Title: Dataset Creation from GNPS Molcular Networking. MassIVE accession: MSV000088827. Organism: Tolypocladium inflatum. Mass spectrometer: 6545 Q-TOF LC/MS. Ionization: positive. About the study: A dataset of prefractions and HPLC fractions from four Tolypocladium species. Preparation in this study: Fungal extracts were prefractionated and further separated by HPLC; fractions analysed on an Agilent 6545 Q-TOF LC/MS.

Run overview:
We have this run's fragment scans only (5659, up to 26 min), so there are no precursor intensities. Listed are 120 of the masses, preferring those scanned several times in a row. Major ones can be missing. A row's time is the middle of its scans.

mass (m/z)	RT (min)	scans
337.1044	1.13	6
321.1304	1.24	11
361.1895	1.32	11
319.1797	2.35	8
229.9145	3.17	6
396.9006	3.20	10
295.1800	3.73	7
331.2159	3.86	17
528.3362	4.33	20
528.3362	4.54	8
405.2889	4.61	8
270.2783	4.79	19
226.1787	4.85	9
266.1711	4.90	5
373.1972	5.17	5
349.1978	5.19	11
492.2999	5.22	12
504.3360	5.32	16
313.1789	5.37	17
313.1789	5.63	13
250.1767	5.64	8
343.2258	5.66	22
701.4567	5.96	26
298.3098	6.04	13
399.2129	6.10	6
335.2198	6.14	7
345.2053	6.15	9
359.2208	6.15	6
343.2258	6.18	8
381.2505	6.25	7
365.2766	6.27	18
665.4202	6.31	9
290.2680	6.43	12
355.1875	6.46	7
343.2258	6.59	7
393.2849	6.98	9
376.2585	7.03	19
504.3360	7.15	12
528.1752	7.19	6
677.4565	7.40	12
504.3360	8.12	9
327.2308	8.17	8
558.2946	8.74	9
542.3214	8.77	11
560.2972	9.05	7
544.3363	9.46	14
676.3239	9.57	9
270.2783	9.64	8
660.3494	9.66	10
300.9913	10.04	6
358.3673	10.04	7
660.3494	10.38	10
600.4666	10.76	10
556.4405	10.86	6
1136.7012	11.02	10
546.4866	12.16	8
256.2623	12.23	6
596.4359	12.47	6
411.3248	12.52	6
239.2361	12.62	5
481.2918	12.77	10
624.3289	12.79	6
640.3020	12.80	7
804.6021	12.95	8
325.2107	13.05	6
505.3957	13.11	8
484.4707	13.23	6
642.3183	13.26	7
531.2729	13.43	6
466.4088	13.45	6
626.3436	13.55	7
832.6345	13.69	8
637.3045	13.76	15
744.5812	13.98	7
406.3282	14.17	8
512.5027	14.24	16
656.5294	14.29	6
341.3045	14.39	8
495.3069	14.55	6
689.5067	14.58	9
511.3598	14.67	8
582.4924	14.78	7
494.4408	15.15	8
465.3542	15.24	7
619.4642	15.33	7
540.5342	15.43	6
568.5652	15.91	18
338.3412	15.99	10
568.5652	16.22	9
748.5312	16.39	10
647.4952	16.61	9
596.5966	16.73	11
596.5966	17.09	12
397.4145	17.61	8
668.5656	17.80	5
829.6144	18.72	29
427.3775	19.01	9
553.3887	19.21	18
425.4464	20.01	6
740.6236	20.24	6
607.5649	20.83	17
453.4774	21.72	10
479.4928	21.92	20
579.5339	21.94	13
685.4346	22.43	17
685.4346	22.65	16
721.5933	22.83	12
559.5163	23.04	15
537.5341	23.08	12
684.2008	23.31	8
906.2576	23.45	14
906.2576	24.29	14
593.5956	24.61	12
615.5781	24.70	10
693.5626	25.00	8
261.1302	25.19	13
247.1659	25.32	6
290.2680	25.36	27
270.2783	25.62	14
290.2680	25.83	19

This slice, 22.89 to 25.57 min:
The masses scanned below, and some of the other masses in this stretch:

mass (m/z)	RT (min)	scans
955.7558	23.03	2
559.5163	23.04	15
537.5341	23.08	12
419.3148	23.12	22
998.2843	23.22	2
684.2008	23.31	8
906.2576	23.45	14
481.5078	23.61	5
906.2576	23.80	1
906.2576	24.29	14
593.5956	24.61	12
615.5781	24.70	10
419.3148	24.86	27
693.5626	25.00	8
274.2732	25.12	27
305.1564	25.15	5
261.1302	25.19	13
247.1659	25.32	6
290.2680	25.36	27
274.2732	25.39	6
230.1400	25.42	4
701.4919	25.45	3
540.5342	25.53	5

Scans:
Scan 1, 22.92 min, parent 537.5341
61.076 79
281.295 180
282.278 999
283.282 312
Ion C34H69N2O2+, likely [M+H]+ of C34H68N2O2; structure open. Confidence 0.98.
Structure candidates for C34H68N2O2 [M+H]+, most likely first: N-[2-(hexadecanoylamino)ethyl]hexadecanamide, CCCCCCCCCCCCCCCC(=O)NCCNC(=O)CCCCCCCCCCCCCCC 0.50; none of these 0.50
Peak assignments: m/z 61.076 C2H9N2+; m/z 281.295 C18H37N2+; m/z 282.278 C18H36NO+

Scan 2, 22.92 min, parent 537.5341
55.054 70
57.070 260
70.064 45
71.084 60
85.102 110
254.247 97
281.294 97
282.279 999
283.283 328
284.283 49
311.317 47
Ion C34H69N2O2+, likely [M+H]+ of C34H68N2O2; structure open. Confidence 0.94.
Structure candidates for C34H68N2O2 [M+H]+, most likely first: N-[2-(hexadecanoylamino)ethyl]hexadecanamide, CCCCCCCCCCCCCCCC(=O)NCCNC(=O)CCCCCCCCCCCCCCC 0.50; none of these 0.50
Peak assignments: m/z 55.054 C4H7+; m/z 57.070 C4H9+; m/z 70.064 C4H8N+; m/z 85.102 C6H13+; m/z 282.279 C18H36NO+

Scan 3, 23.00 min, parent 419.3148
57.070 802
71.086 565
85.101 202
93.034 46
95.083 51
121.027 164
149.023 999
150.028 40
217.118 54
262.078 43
Neutral formula C26H42O4 ([M+H]+); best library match Diisononyl phthalate, SMILES CC(C)CCCCCCOC(=O)c1ccccc1C(=O)OCCCCCCC(C)C. Regioisomers cannot be ruled out by MS2. Compound class: Benzenoids / Benzene and substituted derivatives.
Peak assignments: m/z 57.070 C4H9+; m/z 71.086 C5H11+; m/z 85.101 C6H13+; m/z 93.034 C6H5O+; m/z 149.023 C8H5O3+

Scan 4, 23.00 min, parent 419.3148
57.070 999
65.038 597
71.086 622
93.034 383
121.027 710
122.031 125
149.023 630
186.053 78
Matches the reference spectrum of Diisononyl phthalate. Formula C26H42O4, ion [M+H]+, structure CC(C)CCCCCCOC(=O)c1ccccc1C(=O)OCCCCCCC(C)C. Isomers are not excluded. (Benzenoids / Benzene and substituted derivatives).
Peak assignments: m/z 57.070 C4H9+; m/z 65.038 C5H5+; m/z 71.086 C5H11+; m/z 93.034 C6H5O+

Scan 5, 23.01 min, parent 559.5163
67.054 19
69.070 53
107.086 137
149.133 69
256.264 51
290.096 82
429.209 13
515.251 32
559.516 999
Comes out with scan 1, and the two masses fit one molecule, C34H68N2O2, as [M+H]+ there and [M+Na]+ here. So this ion is probably C34H68N2NaO2+.
Peak assignments: m/z 67.054 C5H7+; m/z 69.070 C5H9+; m/z 107.086 C8H11+; m/z 149.133 C11H17+; m/z 256.264 C16H34NO+; m/z 559.516 C34H68N2NaO2+ precursor

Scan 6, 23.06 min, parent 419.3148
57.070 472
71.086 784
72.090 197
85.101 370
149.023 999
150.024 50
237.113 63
C26H43O4+ fits the precursor's mass; [M+H]+ of C26H42O4. Structure not assigned.
Peak assignments: m/z 57.070 C4H9+; m/z 71.086 C5H11+; m/z 85.101 C6H13+; m/z 149.023 C8H5O3+; m/z 237.113 C13H17O4+

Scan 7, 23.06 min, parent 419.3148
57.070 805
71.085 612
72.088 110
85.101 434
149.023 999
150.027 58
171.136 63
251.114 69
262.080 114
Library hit: Diisononyl phthalate; C26H42O4; [M+H]+; CC(C)CCCCCCOC(=O)c1ccccc1C(=O)OCCCCCCC(C)C. Regioisomers cannot be ruled out by MS2. (Benzenoids / Benzene and substituted derivatives).
Peak assignments: m/z 57.070 C4H9+; m/z 71.085 C5H11+; m/z 85.101 C6H13+; m/z 149.023 C8H5O3+

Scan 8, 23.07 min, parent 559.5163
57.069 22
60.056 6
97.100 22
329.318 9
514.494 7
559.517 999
Elutes with scan 1, and the two masses fit one molecule, C34H68N2O2, as [M+H]+ there and [M+Na]+ here. That would make the ion C34H68N2NaO2+.
Peak assignments: m/z 57.069 C4H9+; m/z 97.100 C7H13+; m/z 514.494 C33H65NNaO+ (loss of CH3NO); m/z 559.517 C34H68N2NaO2+ precursor

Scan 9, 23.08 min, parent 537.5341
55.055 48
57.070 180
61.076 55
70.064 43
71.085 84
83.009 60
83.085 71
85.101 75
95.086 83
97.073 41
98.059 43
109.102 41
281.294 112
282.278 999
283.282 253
Composition C34H69N2O2+; not identified further. Confidence 1.00.
Peak assignments: m/z 57.070 C4H9+; m/z 61.076 C2H9N2+; m/z 70.064 C4H8N+; m/z 71.085 C5H11+; m/z 83.085 C6H11+; m/z 85.101 C6H13+; m/z 95.086 C7H11+; m/z 109.102 C8H13+; m/z 282.278 C18H36NO+

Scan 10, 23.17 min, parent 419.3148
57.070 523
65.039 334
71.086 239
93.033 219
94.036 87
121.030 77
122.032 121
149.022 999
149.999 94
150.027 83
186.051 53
[M+H]+ of Diisononyl phthalate (C26H42O4); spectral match. CC(C)CCCCCCOC(=O)c1ccccc1C(=O)OCCCCCCC(C)C Isomers are not excluded. Class: Benzenoids > Benzene and substituted derivatives.
Peak assignments: m/z 57.070 C4H9+; m/z 65.039 C5H5+; m/z 71.086 C5H11+; m/z 93.033 C6H5O+

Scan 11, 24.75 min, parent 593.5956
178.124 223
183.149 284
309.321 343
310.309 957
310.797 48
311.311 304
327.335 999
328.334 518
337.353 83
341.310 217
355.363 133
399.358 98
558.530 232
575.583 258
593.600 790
Composition C38H77N2O2+; not identified further. A better scan would help confirm this.

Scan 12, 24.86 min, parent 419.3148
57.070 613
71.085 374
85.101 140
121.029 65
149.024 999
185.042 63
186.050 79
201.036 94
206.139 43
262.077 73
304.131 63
Putatively Diisononyl phthalate (C26H42O4, [M+H]+): CC(C)CCCCCCOC(=O)c1ccccc1C(=O)OCCCCCCC(C)C Could also be Maxacalcitol (C=C1C(=CC=C2CCCC3(C)C2CCC3C(C)OCCC(C)(C)O)CC(O)CC1O). Class: Benzenoids / Benzene and substituted derivatives.
Peak assignments: m/z 57.070 C4H9+; m/z 71.085 C5H11+; m/z 85.101 C6H13+; m/z 121.029 C7H5O2+; m/z 149.024 C8H5O3+

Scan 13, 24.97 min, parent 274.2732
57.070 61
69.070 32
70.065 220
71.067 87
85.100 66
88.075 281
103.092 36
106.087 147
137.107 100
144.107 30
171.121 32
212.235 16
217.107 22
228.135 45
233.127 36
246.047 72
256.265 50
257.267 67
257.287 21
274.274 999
Ion C16H36NO2+, likely [M+H]+ of C16H35NO2; structure open. Confidence 0.93.
Structure candidates, most likely first: Lauryldiethanolamine, CCCCCCCCCCCCN(CCO)CCO as [M+H]+ 0.44; Palmitic acid, CCCCCCCCCCCCCCCC(=O)O as [M+NH4]+ 0.12; none of these 0.44
Peak assignments: m/z 57.070 C4H9+; m/z 69.070 C5H9+; m/z 70.065 C4H8N+; m/z 88.075 C4H10NO+; m/z 106.087 C4H12NO2+; m/z 274.274 C16H36NO2+ precursor

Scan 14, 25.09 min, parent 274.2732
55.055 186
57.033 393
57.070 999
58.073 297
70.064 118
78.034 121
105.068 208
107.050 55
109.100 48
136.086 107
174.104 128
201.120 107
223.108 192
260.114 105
Composition C16H36NO2+; not identified further. Confidence 0.93.
Peak assignments: m/z 55.055 C4H7+; m/z 57.033 C3H5O+; m/z 57.070 C4H9+

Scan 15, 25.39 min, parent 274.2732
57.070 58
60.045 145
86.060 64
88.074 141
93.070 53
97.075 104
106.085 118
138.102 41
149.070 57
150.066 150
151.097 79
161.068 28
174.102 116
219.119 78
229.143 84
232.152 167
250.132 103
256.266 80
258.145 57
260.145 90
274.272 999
Small ions: 60.045 C2H6NO+, 57.070 C4H9+.

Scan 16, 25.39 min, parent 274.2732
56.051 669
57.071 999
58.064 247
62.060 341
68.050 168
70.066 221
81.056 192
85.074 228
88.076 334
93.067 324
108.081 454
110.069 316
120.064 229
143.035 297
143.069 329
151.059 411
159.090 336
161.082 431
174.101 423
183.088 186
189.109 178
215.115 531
Composition C16H36NO2+; not identified further. Much of the strong signal is not assigned to this ion.

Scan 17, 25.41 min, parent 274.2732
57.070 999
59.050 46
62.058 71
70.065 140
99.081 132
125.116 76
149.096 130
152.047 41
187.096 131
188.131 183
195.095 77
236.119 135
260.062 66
Ion C16H36NO2+, likely [M+H]+ of C16H35NO2; structure open. Confidence 0.83.
Structure candidates for C16H35NO2 [M+H]+, most likely first: Lauryldiethanolamine, CCCCCCCCCCCCN(CCO)CCO 0.44; none of these 0.56
Peak assignments: m/z 57.070 C4H9+; m/z 59.050 C3H7O+; m/z 70.065 C4H8N+; m/z 99.081 C6H11O+

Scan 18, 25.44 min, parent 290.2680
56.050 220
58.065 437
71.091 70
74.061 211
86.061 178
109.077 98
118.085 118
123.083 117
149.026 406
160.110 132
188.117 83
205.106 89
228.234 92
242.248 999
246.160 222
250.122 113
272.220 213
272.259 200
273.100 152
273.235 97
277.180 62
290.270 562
Composition C16H36NO3+; not identified further. Confidence 0.92.
Peak assignments: m/z 56.050 C3H6N+; m/z 58.065 C3H8N+; m/z 86.061 C4H8NO+; m/z 242.248 C15H32NO+ (loss of CH4O2); m/z 272.259 C16H34NO2+ (loss of H2O); m/z 290.270 C16H36NO3+ precursor

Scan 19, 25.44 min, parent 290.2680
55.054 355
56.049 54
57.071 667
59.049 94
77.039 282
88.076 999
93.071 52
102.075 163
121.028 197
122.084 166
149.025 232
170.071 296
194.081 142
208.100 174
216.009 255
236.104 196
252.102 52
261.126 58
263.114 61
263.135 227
Composition C16H36NO3+; not identified further. Confidence 0.91.
Peak assignments: m/z 55.054 C4H7+; m/z 56.049 C3H6N+; m/z 57.071 C4H9+; m/z 59.049 C3H7O+; m/z 77.039 C6H5+; m/z 88.076 C4H10NO+

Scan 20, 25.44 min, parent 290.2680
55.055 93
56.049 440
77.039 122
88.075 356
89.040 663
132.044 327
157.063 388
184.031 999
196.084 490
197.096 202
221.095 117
Composition C16H36NO3+; not identified further. A better scan would help confirm this.

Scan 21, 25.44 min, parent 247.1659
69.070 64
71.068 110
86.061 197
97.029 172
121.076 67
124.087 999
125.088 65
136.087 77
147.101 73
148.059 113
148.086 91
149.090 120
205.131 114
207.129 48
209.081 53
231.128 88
The ion at 124.087 would be the monomer if this is a proton-bound dimer. Small ions: 136.087 C7H10N3+, 97.029 C5H5O2+, 69.070 C5H9+.

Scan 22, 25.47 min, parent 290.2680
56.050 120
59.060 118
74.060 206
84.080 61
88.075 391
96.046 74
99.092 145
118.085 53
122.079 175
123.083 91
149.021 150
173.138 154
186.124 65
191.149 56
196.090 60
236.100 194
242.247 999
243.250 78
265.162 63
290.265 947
Small ions: 74.060 C3H8NO+, 59.060 C2H7N2+, 56.050 C3H6N+.

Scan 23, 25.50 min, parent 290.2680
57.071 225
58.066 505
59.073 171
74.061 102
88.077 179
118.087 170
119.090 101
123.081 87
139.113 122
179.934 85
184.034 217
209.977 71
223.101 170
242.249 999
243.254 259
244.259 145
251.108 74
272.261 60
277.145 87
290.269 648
Ion C16H36NO3+, likely [M+H]+ of C16H35NO3; structure open. Confidence 0.81.
Peak assignments: m/z 57.071 C4H9+; m/z 58.066 C3H8N+; m/z 74.061 C3H8NO+; m/z 88.077 C4H10NO+; m/z 118.087 C5H12NO2+; m/z 123.081 C8H11O+; m/z 139.113 C9H15O+; m/z 242.249 C15H32NO+ (loss of CH4O2); m/z 290.269 C16H36NO3+ precursor

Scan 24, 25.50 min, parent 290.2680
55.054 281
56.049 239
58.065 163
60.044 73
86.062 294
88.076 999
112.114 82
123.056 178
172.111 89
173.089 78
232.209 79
Ion C16H36NO3+, likely [M+H]+ of C16H35NO3; structure open. Confidence 0.73.
Structure candidates, most likely first: 2-[2-hydroxyethyl(3-nonoxypropyl)amino]ethanol, CCCCCCCCCOCCCN(CCO)CCO as [M+H]+ 0.09; 16-hydroxypalmitic acid, O=C(O)CCCCCCCCCCCCCCCO as [M+NH4]+ 0.07; 2-[decyl-[2-(2-hydroxyethoxy)ethyl]amino]ethanol, CCCCCCCCCCN(CCO)CCOCCO as [M+H]+ 0.06; none of these 0.78
Peak assignments: m/z 55.054 C4H7+; m/z 56.049 C3H6N+; m/z 58.065 C3H8N+; m/z 60.044 C2H6NO+; m/z 88.076 C4H10NO+

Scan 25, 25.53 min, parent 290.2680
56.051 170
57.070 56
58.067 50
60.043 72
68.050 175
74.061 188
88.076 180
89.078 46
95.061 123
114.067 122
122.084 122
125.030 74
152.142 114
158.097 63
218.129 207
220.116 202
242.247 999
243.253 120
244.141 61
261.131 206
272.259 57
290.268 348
Composition C16H36NO3+; not identified further. A better scan would help confirm this.

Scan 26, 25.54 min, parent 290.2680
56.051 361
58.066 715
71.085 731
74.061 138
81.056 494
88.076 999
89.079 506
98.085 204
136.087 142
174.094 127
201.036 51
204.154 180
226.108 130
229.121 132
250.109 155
Composition C16H36NO3+; not identified further.

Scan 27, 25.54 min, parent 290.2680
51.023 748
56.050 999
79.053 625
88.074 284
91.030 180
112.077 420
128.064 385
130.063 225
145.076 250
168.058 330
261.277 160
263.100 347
Tentative composition C16H36NO3+. A better scan would help confirm this.

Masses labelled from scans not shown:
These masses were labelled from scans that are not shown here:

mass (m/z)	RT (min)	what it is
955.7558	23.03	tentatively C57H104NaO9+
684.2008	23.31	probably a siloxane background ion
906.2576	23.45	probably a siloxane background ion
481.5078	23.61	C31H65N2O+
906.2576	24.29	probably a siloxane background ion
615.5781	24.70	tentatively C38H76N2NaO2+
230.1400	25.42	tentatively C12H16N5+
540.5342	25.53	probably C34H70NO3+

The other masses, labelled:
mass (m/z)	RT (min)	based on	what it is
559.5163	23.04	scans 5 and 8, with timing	probably [M+Na]+ of the molecule that gives 537.5341 (C34H68N2O2)
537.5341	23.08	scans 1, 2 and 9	probably C34H68N2O2 [M+H]+
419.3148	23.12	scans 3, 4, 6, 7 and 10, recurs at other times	putatively Diisononyl phthalate or an isomer, C26H42O4 [M+H]+, usually a lab contaminant (perhaps background, or a peak's tail)
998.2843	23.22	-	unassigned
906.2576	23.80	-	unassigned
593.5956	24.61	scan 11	probably C38H77N2O2+
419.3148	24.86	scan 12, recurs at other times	putatively Diisononyl phthalate or an isomer, C26H42O4 [M+H]+, usually a lab contaminant (perhaps background, or a peak's tail)
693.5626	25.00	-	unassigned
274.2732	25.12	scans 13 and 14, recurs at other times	probably C16H35NO2 [M+H]+ (perhaps background, or a peak's tail)
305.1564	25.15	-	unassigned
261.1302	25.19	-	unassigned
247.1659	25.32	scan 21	unassigned
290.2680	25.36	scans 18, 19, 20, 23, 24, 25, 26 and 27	probably C16H35NO3 [M+H]+
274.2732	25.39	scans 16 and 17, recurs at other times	probably C16H35NO2 [M+H]+ (perhaps background, or a peak's tail)
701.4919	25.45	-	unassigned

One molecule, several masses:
- At 23.08 min, 2 masses probably come from one molecule, C34H68N2O2: 537.5341 [M+H]+ and 559.5163 [M+Na]+.